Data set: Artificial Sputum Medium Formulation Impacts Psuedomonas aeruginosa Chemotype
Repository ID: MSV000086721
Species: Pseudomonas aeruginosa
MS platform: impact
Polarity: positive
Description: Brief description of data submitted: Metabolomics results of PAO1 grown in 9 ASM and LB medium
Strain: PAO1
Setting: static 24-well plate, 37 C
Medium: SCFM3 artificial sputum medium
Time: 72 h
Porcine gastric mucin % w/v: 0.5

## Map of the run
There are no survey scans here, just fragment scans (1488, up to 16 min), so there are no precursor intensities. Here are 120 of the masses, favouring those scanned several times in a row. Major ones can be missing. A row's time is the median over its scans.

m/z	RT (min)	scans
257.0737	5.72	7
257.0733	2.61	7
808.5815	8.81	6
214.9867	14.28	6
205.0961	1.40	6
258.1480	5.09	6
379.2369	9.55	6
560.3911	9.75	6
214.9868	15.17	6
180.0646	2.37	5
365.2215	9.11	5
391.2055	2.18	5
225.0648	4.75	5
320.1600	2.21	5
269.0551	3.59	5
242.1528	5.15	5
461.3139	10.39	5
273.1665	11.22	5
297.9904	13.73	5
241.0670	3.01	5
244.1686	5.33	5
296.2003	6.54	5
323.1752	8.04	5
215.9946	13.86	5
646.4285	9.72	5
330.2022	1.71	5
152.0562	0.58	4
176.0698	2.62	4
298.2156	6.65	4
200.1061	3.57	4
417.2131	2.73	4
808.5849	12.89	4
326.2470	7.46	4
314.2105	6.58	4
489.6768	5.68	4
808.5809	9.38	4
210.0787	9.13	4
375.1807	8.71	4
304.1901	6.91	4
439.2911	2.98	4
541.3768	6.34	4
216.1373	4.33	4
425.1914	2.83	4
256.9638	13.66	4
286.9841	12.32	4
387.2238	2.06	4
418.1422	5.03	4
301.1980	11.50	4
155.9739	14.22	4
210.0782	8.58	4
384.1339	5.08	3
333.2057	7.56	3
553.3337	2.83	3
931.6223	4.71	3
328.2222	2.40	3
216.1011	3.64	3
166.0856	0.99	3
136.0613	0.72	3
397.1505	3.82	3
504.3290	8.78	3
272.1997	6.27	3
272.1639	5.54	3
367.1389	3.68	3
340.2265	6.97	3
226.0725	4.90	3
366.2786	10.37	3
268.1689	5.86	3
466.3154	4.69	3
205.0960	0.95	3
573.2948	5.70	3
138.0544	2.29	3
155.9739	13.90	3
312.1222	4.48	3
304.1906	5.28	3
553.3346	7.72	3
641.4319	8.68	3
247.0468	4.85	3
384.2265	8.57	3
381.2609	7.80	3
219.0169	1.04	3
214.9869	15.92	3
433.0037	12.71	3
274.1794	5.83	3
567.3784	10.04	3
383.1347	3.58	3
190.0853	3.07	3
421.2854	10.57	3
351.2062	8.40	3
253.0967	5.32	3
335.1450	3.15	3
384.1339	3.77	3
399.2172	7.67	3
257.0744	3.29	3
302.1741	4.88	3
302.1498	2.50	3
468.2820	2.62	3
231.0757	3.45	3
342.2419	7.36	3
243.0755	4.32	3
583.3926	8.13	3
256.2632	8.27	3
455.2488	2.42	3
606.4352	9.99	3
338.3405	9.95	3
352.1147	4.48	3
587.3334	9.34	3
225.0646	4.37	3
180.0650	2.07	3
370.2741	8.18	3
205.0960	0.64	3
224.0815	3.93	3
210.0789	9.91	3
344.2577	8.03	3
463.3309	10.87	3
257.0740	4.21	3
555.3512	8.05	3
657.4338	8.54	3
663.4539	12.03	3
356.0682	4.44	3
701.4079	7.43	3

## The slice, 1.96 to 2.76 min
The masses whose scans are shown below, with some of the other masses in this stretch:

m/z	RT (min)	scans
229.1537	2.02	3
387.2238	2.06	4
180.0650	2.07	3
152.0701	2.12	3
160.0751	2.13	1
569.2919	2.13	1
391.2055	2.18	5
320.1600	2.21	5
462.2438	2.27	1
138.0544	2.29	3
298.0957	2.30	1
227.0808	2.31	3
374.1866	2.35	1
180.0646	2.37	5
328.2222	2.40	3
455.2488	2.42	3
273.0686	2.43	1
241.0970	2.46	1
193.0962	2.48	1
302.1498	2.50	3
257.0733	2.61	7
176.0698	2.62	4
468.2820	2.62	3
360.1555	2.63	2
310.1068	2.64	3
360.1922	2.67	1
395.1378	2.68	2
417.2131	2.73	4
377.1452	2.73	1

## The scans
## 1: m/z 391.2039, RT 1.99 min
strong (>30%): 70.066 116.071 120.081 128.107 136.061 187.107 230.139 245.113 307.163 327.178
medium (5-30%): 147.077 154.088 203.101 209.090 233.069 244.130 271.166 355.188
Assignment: Ion C17H31N2O8+, likely [M+H]+ of C17H30N2O8; structure open. A better scan would help confirm this.
Annotated peaks:
m/z 355.188 C17H27N2O6+ (2 H2O lost)
m/z 307.163 C16H23N2O4+
m/z 271.166 C13H23N2O4+ (C4H8O4 lost)
m/z 245.113 C10H17N2O5+ (C7H14O3 lost)
m/z 230.139 C11H20NO4+ (C6H11NO4 lost)
m/z 209.090 C10H13N2O3+
m/z 187.107 C8H15N2O3+
m/z 147.077 C5H11N2O3+
m/z 128.107 C7H14NO+
m/z 120.081 C8H10N+
m/z 116.071 C5H10NO2+
m/z 70.066 C4H8N+

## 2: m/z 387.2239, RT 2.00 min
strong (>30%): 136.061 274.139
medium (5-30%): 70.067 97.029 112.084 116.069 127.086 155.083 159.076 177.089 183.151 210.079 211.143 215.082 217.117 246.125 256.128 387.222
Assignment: Ion C17H31N4O6+, likely [M+H]+ of C17H30N4O6; structure open. A better scan would help confirm this.
Annotated peaks:
m/z 387.222 C17H31N4O6+ precursor
m/z 274.139 C11H20N3O5+ (C6H11NO lost)
m/z 256.128 C11H18N3O4+ (C6H13NO2 lost)
m/z 217.117 C9H17N2O4+ (C8H14N2O2 lost)
m/z 211.143 C11H19N2O2+ (C6H12N2O4 lost)
m/z 159.076 C6H11N2O3+
m/z 136.061 C4H10NO4+
m/z 127.086 C6H11N2O+
m/z 97.029 C5H5O2+

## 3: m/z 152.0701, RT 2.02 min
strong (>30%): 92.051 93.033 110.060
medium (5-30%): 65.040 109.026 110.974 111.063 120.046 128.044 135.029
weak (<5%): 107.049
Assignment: Likely Acetaminophen, CC(=O)Nc1ccc(O)cc1 (C8H9NO2, [M+H]+). A better scan would help confirm this.
Chance of each structure for C8H9NO2 [M+H]+:
Acetaminophen, CC(=O)Nc1ccc(O)cc1: 86%
none of these: 14%
Annotated peaks:
m/z 110.060 C6H8NO+ (C2H2O lost)
m/z 107.049 C7H7O+ (CH3NO lost)
m/z 93.033 C6H5O+ (*c1ccc(O)cc1)

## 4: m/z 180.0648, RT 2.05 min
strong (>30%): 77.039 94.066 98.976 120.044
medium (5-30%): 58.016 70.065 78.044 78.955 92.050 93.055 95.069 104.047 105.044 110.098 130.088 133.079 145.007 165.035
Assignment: Mass differences fit C2H4O2 to 120.044, C3H2O3 to 94.066. Candidate ion formulas, none certain: C9H10NO3+, score 0.95. If right, neutral C9H9NO3, [M+H]+. Under C9H10NO3+: fragments: 120.044 C7H6NO+, 94.066 C6H8N+, 92.050 C6H6N+, 77.039 C6H5+. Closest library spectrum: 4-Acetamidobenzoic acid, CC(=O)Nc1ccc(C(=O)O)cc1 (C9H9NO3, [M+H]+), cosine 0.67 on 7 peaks; too weak to name it.

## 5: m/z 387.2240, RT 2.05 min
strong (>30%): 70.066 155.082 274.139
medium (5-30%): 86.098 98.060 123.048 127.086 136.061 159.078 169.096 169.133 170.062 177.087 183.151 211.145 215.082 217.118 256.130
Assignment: Ion formula probably C17H31N4O6+.
Chance of each structure for C17H30N4O6 [M+H]+:
CCC(C)C(N)C(=O)N1CCCC1C(=O)NC(C(=O)NCC(=O)O)C(C)O: 13%
CCC(C)C(N)C(=O)N1CCCC1C(=O)NCC(=O)NC(C(=O)O)C(C)O (in silico): 5%
none of these: 82%
Annotated peaks:
m/z 274.139 C11H20N3O5+ (C6H11NO lost)
m/z 217.118 C9H17N2O4+ (C8H14N2O2 lost)
m/z 211.145 C11H19N2O2+ (C6H12N2O4 lost)
m/z 177.087 C6H13N2O4+
m/z 169.133 C9H17N2O+
m/z 169.096 C8H13N2O2+
m/z 159.078 C9H9N3+•
m/z 155.082 C7H11N2O2+
m/z 136.061 C4H10NO4+
m/z 127.086 C6H11N2O+
m/z 98.060 C5H8NO+
m/z 70.066 C4H8N+

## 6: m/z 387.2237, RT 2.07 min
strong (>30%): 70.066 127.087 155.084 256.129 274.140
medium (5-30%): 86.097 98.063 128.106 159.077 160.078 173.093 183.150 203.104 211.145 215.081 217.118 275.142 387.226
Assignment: Ion C17H31N4O6+, likely [M+H]+ of C17H30N4O6; structure open.
Chance of each structure for C17H30N4O6 [M+H]+:
CCC(C)C(N)C(=O)N1CCCC1C(=O)NC(C(=O)NCC(=O)O)C(C)O: 17%
CCC(C)C(N)C(=O)N1CCCC1C(=O)NCC(=O)NC(C(=O)O)C(C)O (in silico): 5%
none of these: 78%
Annotated peaks:
m/z 387.226 C17H31N4O6+ precursor
m/z 274.140 C11H20N3O5+ (C6H11NO lost)
m/z 256.129 C11H18N3O4+ (C6H13NO2 lost)
m/z 217.118 C9H17N2O4+ (C8H14N2O2 lost)
m/z 203.104 C8H15N2O4+ (C9H16N2O2 lost)
m/z 183.150 C10H19N2O+
m/z 173.093 C7H13N2O3+
m/z 159.077 C6H11N2O3+
m/z 128.106 C7H14NO+
m/z 127.087 C6H11N2O+
m/z 86.097 C5H12N+

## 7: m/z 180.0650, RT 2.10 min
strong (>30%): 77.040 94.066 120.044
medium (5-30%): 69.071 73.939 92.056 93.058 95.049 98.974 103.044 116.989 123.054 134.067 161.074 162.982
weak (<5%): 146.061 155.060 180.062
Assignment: Mass differences fit C2H4O2 to 120.044, C3H2O3 to 94.066. By mass alone: 94.066 C6H8N+.

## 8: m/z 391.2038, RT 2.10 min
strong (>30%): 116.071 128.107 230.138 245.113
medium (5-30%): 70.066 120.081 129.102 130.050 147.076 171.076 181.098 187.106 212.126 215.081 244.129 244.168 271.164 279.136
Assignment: Ion C17H31N2O8+, likely [M+H]+ of C17H30N2O8; structure open. A better scan would help confirm this.
Annotated peaks:
m/z 271.164 C13H23N2O4+ (C4H8O4 lost)
m/z 245.113 C10H17N2O5+ (C7H14O3 lost)
m/z 244.168 C16H22NO+
m/z 230.138 C11H20NO4+ (C6H11NO4 lost)
m/z 215.081 C12H11N2O2+
m/z 212.126 C11H18NO3+ (C6H13NO5 lost)
m/z 187.106 C8H15N2O3+
m/z 181.098 C9H13N2O2+
m/z 171.076 C7H11N2O3+
m/z 147.076 C5H11N2O3+
m/z 130.050 C5H8NO3+
m/z 129.102 C6H13N2O+
m/z 128.107 C7H14NO+
m/z 120.081 C8H10N+
m/z 116.071 C5H10NO2+
m/z 70.066 C4H8N+

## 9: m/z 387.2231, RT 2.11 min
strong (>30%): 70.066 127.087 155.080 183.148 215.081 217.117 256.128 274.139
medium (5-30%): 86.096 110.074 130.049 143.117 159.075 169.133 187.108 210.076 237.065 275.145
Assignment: Ion formula probably C17H31N4O6+.
Chance of each structure for C17H30N4O6 [M+H]+:
CCC(C)C(N)C(=O)N1CCCC1C(=O)NC(C(=O)NCC(=O)O)C(C)O: 9%
CCC(C)C(N)C(=O)N1CCCC1C(=O)NCC(=O)NC(C(=O)O)C(C)O (in silico): 4%
none of these: 87%
Annotated peaks:
m/z 274.139 C11H20N3O5+ (C6H11NO lost)
m/z 256.128 C11H18N3O4+ (C6H13NO2 lost)
m/z 217.117 C9H17N2O4+ (C8H14N2O2 lost)
m/z 210.076 C10H12NO4+ (C7H19N3O2 lost)
m/z 187.108 C8H15N2O3+
m/z 183.148 C10H19N2O+
m/z 169.133 C9H17N2O+
m/z 143.117 C7H15N2O+
m/z 130.049 C5H8NO3+
m/z 127.087 C6H11N2O+
m/z 86.096 C5H12N+

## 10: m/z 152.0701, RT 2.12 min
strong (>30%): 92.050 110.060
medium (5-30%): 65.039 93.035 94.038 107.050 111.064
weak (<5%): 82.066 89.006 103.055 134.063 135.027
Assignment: Level 2: Acetaminophen | C8H9NO2 | [M+H]+ | CC(=O)Nc1ccc(O)cc1 Could also be 3-Acetamidophenol (CC(=O)Nc1cccc(O)c1).
Annotated peaks:
m/z 110.060 C6H8NO+ (C2H2O lost)
m/z 92.050 C6H6N+ (C2H4O2 lost)
m/z 82.066 C5H8N+ (C3H2O2 lost)
m/z 65.039 C5H5+ (C3H5NO2 lost)

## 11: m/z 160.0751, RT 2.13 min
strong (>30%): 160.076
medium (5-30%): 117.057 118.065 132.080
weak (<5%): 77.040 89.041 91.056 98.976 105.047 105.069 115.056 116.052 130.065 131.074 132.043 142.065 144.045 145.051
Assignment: Ion C10H10NO+, likely [M+H]+ of C10H9NO; structure open.
Annotated peaks:
m/z 160.076 C10H10NO+ precursor
m/z 145.051 C9H7NO+•
m/z 144.045 C9H6NO+ (CH4 lost)
m/z 142.065 C10H8N+ (H2O lost)
m/z 132.080 C9H10N+ (CO lost)
m/z 132.043 C8H6NO+ (C2H4 lost)
m/z 131.074 C9H9N+•
m/z 130.065 C9H8N+ (CH2O lost)
m/z 118.065 C8H8N+ (C2H2O lost)
m/z 117.057 C8H7N+•
m/z 105.069 C8H9+ (C2HNO lost)
m/z 77.040 C6H5+ (C4H5NO lost)

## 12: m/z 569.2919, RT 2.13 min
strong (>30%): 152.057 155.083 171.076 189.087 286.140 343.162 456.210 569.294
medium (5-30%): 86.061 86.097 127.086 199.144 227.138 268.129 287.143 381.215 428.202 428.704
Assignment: Ion C25H41N6O9+, likely [M+H]+ of C25H40N6O9; structure open.
Annotated peaks:
m/z 569.294 C25H41N6O9+ precursor
m/z 428.202 C19H30N3O8+ (C6H11N3O lost)
m/z 286.140 C12H20N3O5+
m/z 268.129 C12H18N3O4+
m/z 227.138 C11H19N2O3+
m/z 199.144 C10H19N2O2+
m/z 171.076 C7H11N2O3+
m/z 152.057 C5H6N5O+
m/z 127.086 C6H11N2O+
m/z 86.097 C5H12N+

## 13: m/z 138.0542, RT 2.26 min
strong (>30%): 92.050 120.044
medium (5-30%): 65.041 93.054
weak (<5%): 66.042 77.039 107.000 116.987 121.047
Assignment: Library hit: 2-Aminobenzoic acid; C7H7NO2; [M+H]+; Nc1ccccc1C(=O)O.
Annotated peaks:
m/z 120.044 C7H6NO+ (H2O lost)
m/z 92.050 C6H6N+ (CH2O2 lost)

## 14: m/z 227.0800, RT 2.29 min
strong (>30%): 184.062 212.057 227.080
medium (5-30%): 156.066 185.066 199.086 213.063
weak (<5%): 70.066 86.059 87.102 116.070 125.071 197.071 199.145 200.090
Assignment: Ion C13H11N2O2+, likely [M+H]+ of C13H10N2O2; structure open.
Chance of each structure for C13H10N2O2 [M+H]+:
6-Methoxyphenazin-1-ol, COc1cccc2nc3c(O)cccc3nc12: 38%
9-methoxyphenazin-1-ol, COc1cccc2nc3cccc(O)c3nc12: 5%
Cn1c2cccc(=O)c-2nc2cccc(O)c21 (in silico): 3%
none of these: 54%
Annotated peaks:
m/z 227.080 C13H11N2O2+ precursor
m/z 212.057 C12H8N2O2+•
m/z 199.086 C12H11N2O+ (CO lost)
m/z 184.062 C11H8N2O+•

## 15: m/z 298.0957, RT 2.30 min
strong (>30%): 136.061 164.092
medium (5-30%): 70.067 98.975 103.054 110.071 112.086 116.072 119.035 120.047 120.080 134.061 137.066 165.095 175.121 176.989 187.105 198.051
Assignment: Ion formula probably C11H16N5O3S+.
Annotated peaks:
m/z 164.092 C7H10N5+ (C4H6O3S lost)
m/z 136.061 C5H6N5+ (C6H10O3S lost)
m/z 120.080 C8H10N+ (C3H6N4O3S lost)
m/z 120.047 C4H10NOS+ (C7H6N4O2 lost)
m/z 119.035 C5H3N4+ (C6H13NO3S lost)
m/z 112.086 C5H10N3+ (C6H6N2O3S lost)
m/z 110.071 C5H8N3+ (C6H8N2O3S lost)
m/z 103.054 C8H7+ (C3H9N5O3S lost)

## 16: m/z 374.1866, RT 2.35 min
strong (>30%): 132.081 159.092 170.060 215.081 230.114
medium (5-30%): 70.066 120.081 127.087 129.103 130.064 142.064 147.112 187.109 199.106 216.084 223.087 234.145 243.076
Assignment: By mass alone: 147.112 C6H15N2O2+, 142.064 C10H8N+, 132.081 C9H10N+, 129.103 C6H13N2O+, 127.087 C6H11N2O+, 120.081 C8H10N+, 70.066 C4H8N+.

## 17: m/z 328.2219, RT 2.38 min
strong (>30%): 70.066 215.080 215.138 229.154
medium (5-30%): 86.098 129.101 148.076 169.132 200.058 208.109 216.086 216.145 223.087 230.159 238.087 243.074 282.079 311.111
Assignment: Ion formula probably C16H30N3O4+.
Chance of each structure for C16H29N3O4 [M+H]+:
Diprotin B, CC(C)CC(NC(=O)C1CCCN1C(=O)C(N)C(C)C)C(=O)O: 10%
CCC(C)C(NC(=O)C1CCCN1C(=O)C(N)C(C)C)C(=O)O: 7%
Ile-Pro-Val, CCC(C)C(N)C(=O)N1CCCC1C(=O)NC(C(=O)O)C(C)C: 6%
Leu-Pro-Val, CC(C)CC(N)C(=O)N1CCCC1C(=O)NC(C(=O)O)C(C)C: 5%
none of these: 72%
Annotated peaks:
m/z 229.154 C11H21N2O3+ (C5H9NO lost)
m/z 215.138 C10H19N2O3+ (C6H11NO lost)
m/z 208.109 C12H16O3+•
m/z 169.132 C9H17N2O+ (C7H13NO3 lost)
m/z 148.076 C9H10NO+
m/z 129.101 C6H13N2O+ (C10H17NO3 lost)
m/z 70.066 C4H8N+

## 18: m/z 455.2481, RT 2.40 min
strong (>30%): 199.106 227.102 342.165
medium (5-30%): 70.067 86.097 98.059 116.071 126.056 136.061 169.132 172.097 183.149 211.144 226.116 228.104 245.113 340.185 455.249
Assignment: Ion C21H35N4O7+, likely [M+H]+ of C21H34N4O7; structure open.
Chance of each structure for C21H34N4O7 [M+H]+:
CCC(C)C(N)C(=O)N1CCCC1C(=O)NC(CCC(=O)O)C(=O)N1CCCC1C(=O)O (in silico): 9%
CC(C)CC(N)C(=O)N1CCCC1C(=O)NC(CCC(=O)O)C(=O)N1CCCC1C(=O)O (in silico): 4%
none of these: 87%
Annotated peaks:
m/z 455.249 C21H35N4O7+ precursor
m/z 342.165 C15H24N3O6+ (C6H11NO lost)
m/z 340.185 C16H26N3O5+ (C5H9NO2 lost)
m/z 245.113 C10H17N2O5+
m/z 227.102 C10H15N2O4+
m/z 211.144 C11H19N2O2+
m/z 199.106 C9H15N2O3+
m/z 183.149 C10H19N2O+
m/z 172.097 C8H14NO3+
m/z 169.132 C9H17N2O+
m/z 136.061 C4H10NO4+
m/z 116.071 C5H10NO2+
m/z 98.059 C5H8NO+
m/z 86.097 C5H12N+

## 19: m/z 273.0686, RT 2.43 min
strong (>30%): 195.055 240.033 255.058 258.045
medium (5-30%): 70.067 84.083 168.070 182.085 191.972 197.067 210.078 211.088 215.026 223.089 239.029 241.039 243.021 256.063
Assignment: Ion C14H13N2O2S+, likely [M+H]+ of C14H12N2O2S; structure open.
Annotated peaks:
m/z 258.045 C13H10N2O2S+•
m/z 255.058 C14H11N2OS+ (H2O lost)
m/z 243.021 C12H7N2O2S+ (C2H6 lost)
m/z 240.033 C13H8N2OS+•
m/z 215.026 C11H7N2OS+ (C3H6O lost)
m/z 211.088 C13H11N2O+ (CH2OS lost)
m/z 210.078 C13H10N2O+•
m/z 195.055 C12H7N2O+ (C2H6OS lost)

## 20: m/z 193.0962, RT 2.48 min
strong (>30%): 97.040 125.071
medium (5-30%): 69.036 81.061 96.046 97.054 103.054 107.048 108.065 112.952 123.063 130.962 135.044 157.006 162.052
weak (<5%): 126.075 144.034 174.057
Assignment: Ion C10H13N2O2+, likely [M+H]+ of C10H12N2O2; structure open.
Annotated peaks:
m/z 135.044 C8H7O2+ (C2H6N2 lost)
m/z 125.071 C6H9N2O+ (C4H4O lost)
m/z 107.048 C7H7O+ (C3H6N2O lost)
m/z 103.054 C8H7+ (C2H6N2O2 lost)
m/z 97.040 C4H5N2O+ (C6H8O lost)

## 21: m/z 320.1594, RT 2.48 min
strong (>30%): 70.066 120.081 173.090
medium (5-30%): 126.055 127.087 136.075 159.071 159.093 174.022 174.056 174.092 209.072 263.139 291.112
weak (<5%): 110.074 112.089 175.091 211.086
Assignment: Ion formula probably C16H22N3O4+.
Chance of each structure for C16H21N3O4 [M+H]+:
Phe-Pro-Gly, NC(Cc1ccccc1)C(=O)N1CCCC1C(=O)NCC(=O)O: 43%
none of these: 57%
Annotated peaks:
m/z 263.139 C14H19N2O3+ (C2H3NO lost)
m/z 211.086 C13H11N2O+
m/z 209.072 C13H9N2O+
m/z 174.056 C10H8NO2+ (C6H14N2O2 lost)
m/z 173.090 C7H13N2O3+ (C9H9NO lost)
m/z 136.075 C8H10NO+ (C8H12N2O3 lost)
m/z 127.087 C6H11N2O+ (C10H11NO3 lost)
m/z 126.055 C6H8NO2+ (C10H14N2O2 lost)
m/z 120.081 C8H10N+

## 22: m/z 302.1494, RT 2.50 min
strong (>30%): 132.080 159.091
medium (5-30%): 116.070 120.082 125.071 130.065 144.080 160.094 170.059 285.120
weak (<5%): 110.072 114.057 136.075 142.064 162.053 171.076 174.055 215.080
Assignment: [M+H]+ of C16H19N3O3; probably trp-pro, NC(Cc1c[nH]c2ccccc12)C(=O)N1CCCC1C(=O)O or a near isomer.
Annotated peaks:
m/z 285.120 C16H17N2O3+ (NH3 lost)
m/z 171.076 C7H11N2O3+ (C9H9N lost)
m/z 170.059 C11H8NO+ (C5H12N2O2 lost)
m/z 159.091 C10H11N2+ (C6H9NO3 lost)
m/z 144.080 C10H10N+ (C6H10N2O3 lost)
m/z 142.064 C10H8N+ (C6H12N2O3 lost)
m/z 132.080 C9H10N+ (C7H10N2O3 lost)
m/z 130.065 C9H8N+ (C7H12N2O3 lost)
m/z 125.071 C6H9N2O+ (C10H11NO2 lost)
m/z 120.082 C8H10N+ (C8H10N2O3 lost)
m/z 116.070 C5H10NO2+ (C11H10N2O lost)

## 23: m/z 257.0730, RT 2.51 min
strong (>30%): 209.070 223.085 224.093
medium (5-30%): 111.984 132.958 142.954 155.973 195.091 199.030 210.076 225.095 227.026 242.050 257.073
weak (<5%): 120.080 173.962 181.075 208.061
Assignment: Mass differences fit H2S to 223.085, CH4S to 209.070. Candidate ion formulas, none certain: C14H13N2OS+, score 0.82. If right, neutral C14H12N2OS, [M+H]+. Under C14H13N2OS+: assigned ions: 227.026 C12H7N2OS+, 223.085 C14H11N2O+, 209.070 C13H9N2O+, 195.091 C13H11N2+, 181.075 C12H9N2+, 120.080 C8H10N+, 111.984 C4H2NOS+.

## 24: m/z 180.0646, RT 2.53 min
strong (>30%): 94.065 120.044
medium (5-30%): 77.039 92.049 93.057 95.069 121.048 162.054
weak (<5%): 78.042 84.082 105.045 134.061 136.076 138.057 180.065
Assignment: Ion C9H10NO3+, likely [M+H]+ of C9H9NO3; structure open.
Annotated peaks:
m/z 180.065 C9H10NO3+ precursor
m/z 162.054 C9H8NO2+ (H2O lost)
m/z 120.044 C7H6NO+ (C2H4O2 lost)
m/z 94.065 C6H8N+ (C3H2O3 lost)
m/z 93.057 C6H7N+•
m/z 92.049 C6H6N+ (C3H4O3 lost)
m/z 77.039 C6H5+ (C3H5NO3 lost)

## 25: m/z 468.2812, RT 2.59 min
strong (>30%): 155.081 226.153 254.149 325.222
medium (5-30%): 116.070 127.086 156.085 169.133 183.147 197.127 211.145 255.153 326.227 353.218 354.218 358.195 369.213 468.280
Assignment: Ion C22H38N5O6+, likely [M+H]+ of C22H37N5O6; structure open.
Chance of each structure for C22H37N5O6 [M+H]+:
CC(C)C(NC(=O)C1CCCN1C(=O)CN)C(=O)NC(C(=O)N1CCCC1C(=O)O)C(C)C (in silico): 12%
CC(C)C(N)C(=O)N1CCCC1C(=O)NCC(=O)NC(C(=O)N1CCCC1C(=O)O)C(C)C: 9%
none of these: 79%
Annotated peaks:
m/z 468.280 C22H38N5O6+ precursor
m/z 369.213 C17H29N4O5+ (C5H9NO lost)
m/z 358.195 C16H28N3O6+ (C6H10N2 lost)
m/z 354.218 C21H28N3O2+
m/z 353.218 C17H29N4O4+ (C5H9NO2 lost)
m/z 325.222 C16H29N4O3+ (C6H9NO3 lost)
m/z 254.149 C12H20N3O3+
m/z 226.153 C11H20N3O2+
m/z 211.145 C11H19N2O2+
m/z 169.133 C9H17N2O+
m/z 155.081 C7H11N2O2+
m/z 127.086 C6H11N2O+
m/z 116.070 C5H10NO2+

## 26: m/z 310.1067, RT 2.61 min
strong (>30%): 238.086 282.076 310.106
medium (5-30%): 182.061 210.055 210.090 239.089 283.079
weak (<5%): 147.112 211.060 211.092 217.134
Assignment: Ion formula probably C18H16NO4+.
Annotated peaks:
m/z 310.106 C18H16NO4+ precursor
m/z 282.076 C16H12NO4+ (C2H4 lost)
m/z 238.086 C15H12NO2+ (C3H4O2 lost)
m/z 210.090 C14H12NO+ (C4H4O3 lost)
m/z 210.055 C13H8NO2+ (C5H8O2 lost)

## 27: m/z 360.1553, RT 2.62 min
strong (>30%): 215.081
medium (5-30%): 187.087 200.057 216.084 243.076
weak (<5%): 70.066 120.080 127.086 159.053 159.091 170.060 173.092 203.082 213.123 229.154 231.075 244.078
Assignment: Candidate ion formulas, none certain: C18H22N3O5+, score 0.11.

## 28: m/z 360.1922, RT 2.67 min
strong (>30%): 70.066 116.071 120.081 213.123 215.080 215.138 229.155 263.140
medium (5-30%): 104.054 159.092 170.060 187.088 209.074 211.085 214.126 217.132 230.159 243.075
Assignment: Ion C19H26N3O4+, likely [M+H]+ of C19H25N3O4; structure open. A better scan would help confirm this.
Chance of each structure for C19H25N3O4 [M+H]+:
Phe-Pro-Pro, NC(Cc1ccccc1)C(=O)N1CCCC1C(=O)N1CCCC1C(=O)O: 25%
Pro-Phe-Pro, O=C(NC(Cc1ccccc1)C(=O)N1CCCC1C(=O)O)C1CCCN1: 12%
none of these: 63%
Annotated peaks:
m/z 263.140 C14H19N2O3+ (C5H7NO lost)
m/z 243.075 C13H11N2O3+ (C6H15NO lost)
m/z 229.155 C11H21N2O3+ (C8H5NO lost)
m/z 217.132 C13H17N2O+ (C6H9NO3 lost)
m/z 215.138 C10H19N2O3+ (C9H7NO lost)
m/z 215.080 C12H11N2O2+ (C7H15NO2 lost)
m/z 213.123 C10H17N2O3+ (C9H9NO lost)
m/z 211.085 C13H11N2O+ (C6H15NO3 lost)
m/z 170.060 C11H8NO+ (C8H18N2O3 lost)
m/z 159.092 C10H11N2+
m/z 120.081 C8H10N+
m/z 116.071 C5H10NO2+
m/z 70.066 C4H8N+

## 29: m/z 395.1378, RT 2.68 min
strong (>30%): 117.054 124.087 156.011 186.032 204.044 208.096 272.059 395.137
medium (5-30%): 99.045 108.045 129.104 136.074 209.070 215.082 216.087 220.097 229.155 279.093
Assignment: Ion C17H23N4O5S+, likely [M+H]+ of C17H22N4O5S; structure open.
Annotated peaks:
m/z 395.137 C17H23N4O5S+ precursor
m/z 279.093 C14H17NO3S+•
m/z 272.059 C11H14NO5S+ (C6H9N3 lost)
m/z 220.097 C12H14NO3+ (C5H9N3O2S lost)
m/z 216.087 C9H14NO5+ (C8H9N3S lost)
m/z 208.096 C11H14NO3+ (C6H9N3O2S lost)
m/z 156.011 C6H6NO2S+
m/z 124.087 C6H10N3+
m/z 117.054 C5H9O3+

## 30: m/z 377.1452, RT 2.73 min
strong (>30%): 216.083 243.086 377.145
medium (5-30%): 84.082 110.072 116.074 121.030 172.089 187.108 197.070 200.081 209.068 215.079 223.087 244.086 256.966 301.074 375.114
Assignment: Likely Riboflavin, Cc1cc2nc3c(=O)[nH]c(=O)nc-3n(CC(O)C(O)C(O)CO)c2cc1C (C17H20N4O6, [M+H]+).
Chance of each structure for C17H20N4O6 [M+H]+:
Riboflavin, Cc1cc2nc3c(=O)[nH]c(=O)nc-3n(CC(O)C(O)C(O)CO)c2cc1C: 80%
Cc1ccc2c(nc3c(=O)[nH]c(=O)nc-3n2CC(O)C(O)C(O)CO)c1C: 7%
Cc1ccc2nc3c(=O)[nH]c(=O)nc-3n(CC(O)C(O)C(O)CO)c2c1C: 3%
none of these: 10%
Annotated peaks:
m/z 377.145 C17H21N4O6+ precursor
m/z 244.086 C16H10N3+
m/z 223.087 C14H11N2O+ (C3H10N2O5 lost)
m/z 215.079 C12H11N2O2+ (C5H10N2O4 lost)
m/z 200.081 C11H10N3O+ (C6H11NO5 lost)
m/z 197.070 C12H9N2O+ (C5H12N2O5 lost)
m/z 187.108 C8H15N2O3+ (C9H6N2O3 lost)

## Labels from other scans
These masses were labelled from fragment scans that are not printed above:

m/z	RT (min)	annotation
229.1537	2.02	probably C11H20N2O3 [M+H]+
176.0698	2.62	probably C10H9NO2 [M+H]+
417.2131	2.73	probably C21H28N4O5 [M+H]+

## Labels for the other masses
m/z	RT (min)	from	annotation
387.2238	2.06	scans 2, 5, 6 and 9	probably C17H30N4O6 [M+H]+
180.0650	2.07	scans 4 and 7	not assigned
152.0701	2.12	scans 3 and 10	likely Acetaminophen, C8H9NO2 [M+H]+
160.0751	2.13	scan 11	probably C10H9NO [M+H]+
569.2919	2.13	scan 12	probably C25H40N6O9 [M+H]+
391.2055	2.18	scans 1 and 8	probably C17H30N2O8 [M+H]+
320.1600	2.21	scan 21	tentatively C16H22N3O4+
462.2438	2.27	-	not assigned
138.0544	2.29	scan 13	putatively 2-Aminobenzoic acid, C7H7NO2 [M+H]+
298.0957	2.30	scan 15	tentatively C11H16N5O3S+
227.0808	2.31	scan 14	probably C13H10N2O2 [M+H]+
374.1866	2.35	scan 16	not assigned
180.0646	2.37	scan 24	probably C9H9NO3 [M+H]+
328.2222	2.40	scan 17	tentatively C16H30N3O4+
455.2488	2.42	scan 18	probably C21H34N4O7 [M+H]+
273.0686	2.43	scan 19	probably C14H12N2O2S [M+H]+
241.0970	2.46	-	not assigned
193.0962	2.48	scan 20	probably C10H12N2O2 [M+H]+
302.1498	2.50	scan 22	likely trp-pro or an isomer, C16H19N3O3 [M+H]+
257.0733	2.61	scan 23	not assigned
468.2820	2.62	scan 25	probably C22H37N5O6 [M+H]+
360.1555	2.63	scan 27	not assigned
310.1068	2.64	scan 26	tentatively C18H16NO4+
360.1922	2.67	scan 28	probably C19H25N3O4 [M+H]+
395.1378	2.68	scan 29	probably C17H22N4O5S [M+H]+
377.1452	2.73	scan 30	likely Riboflavin, C17H20N4O6 [M+H]+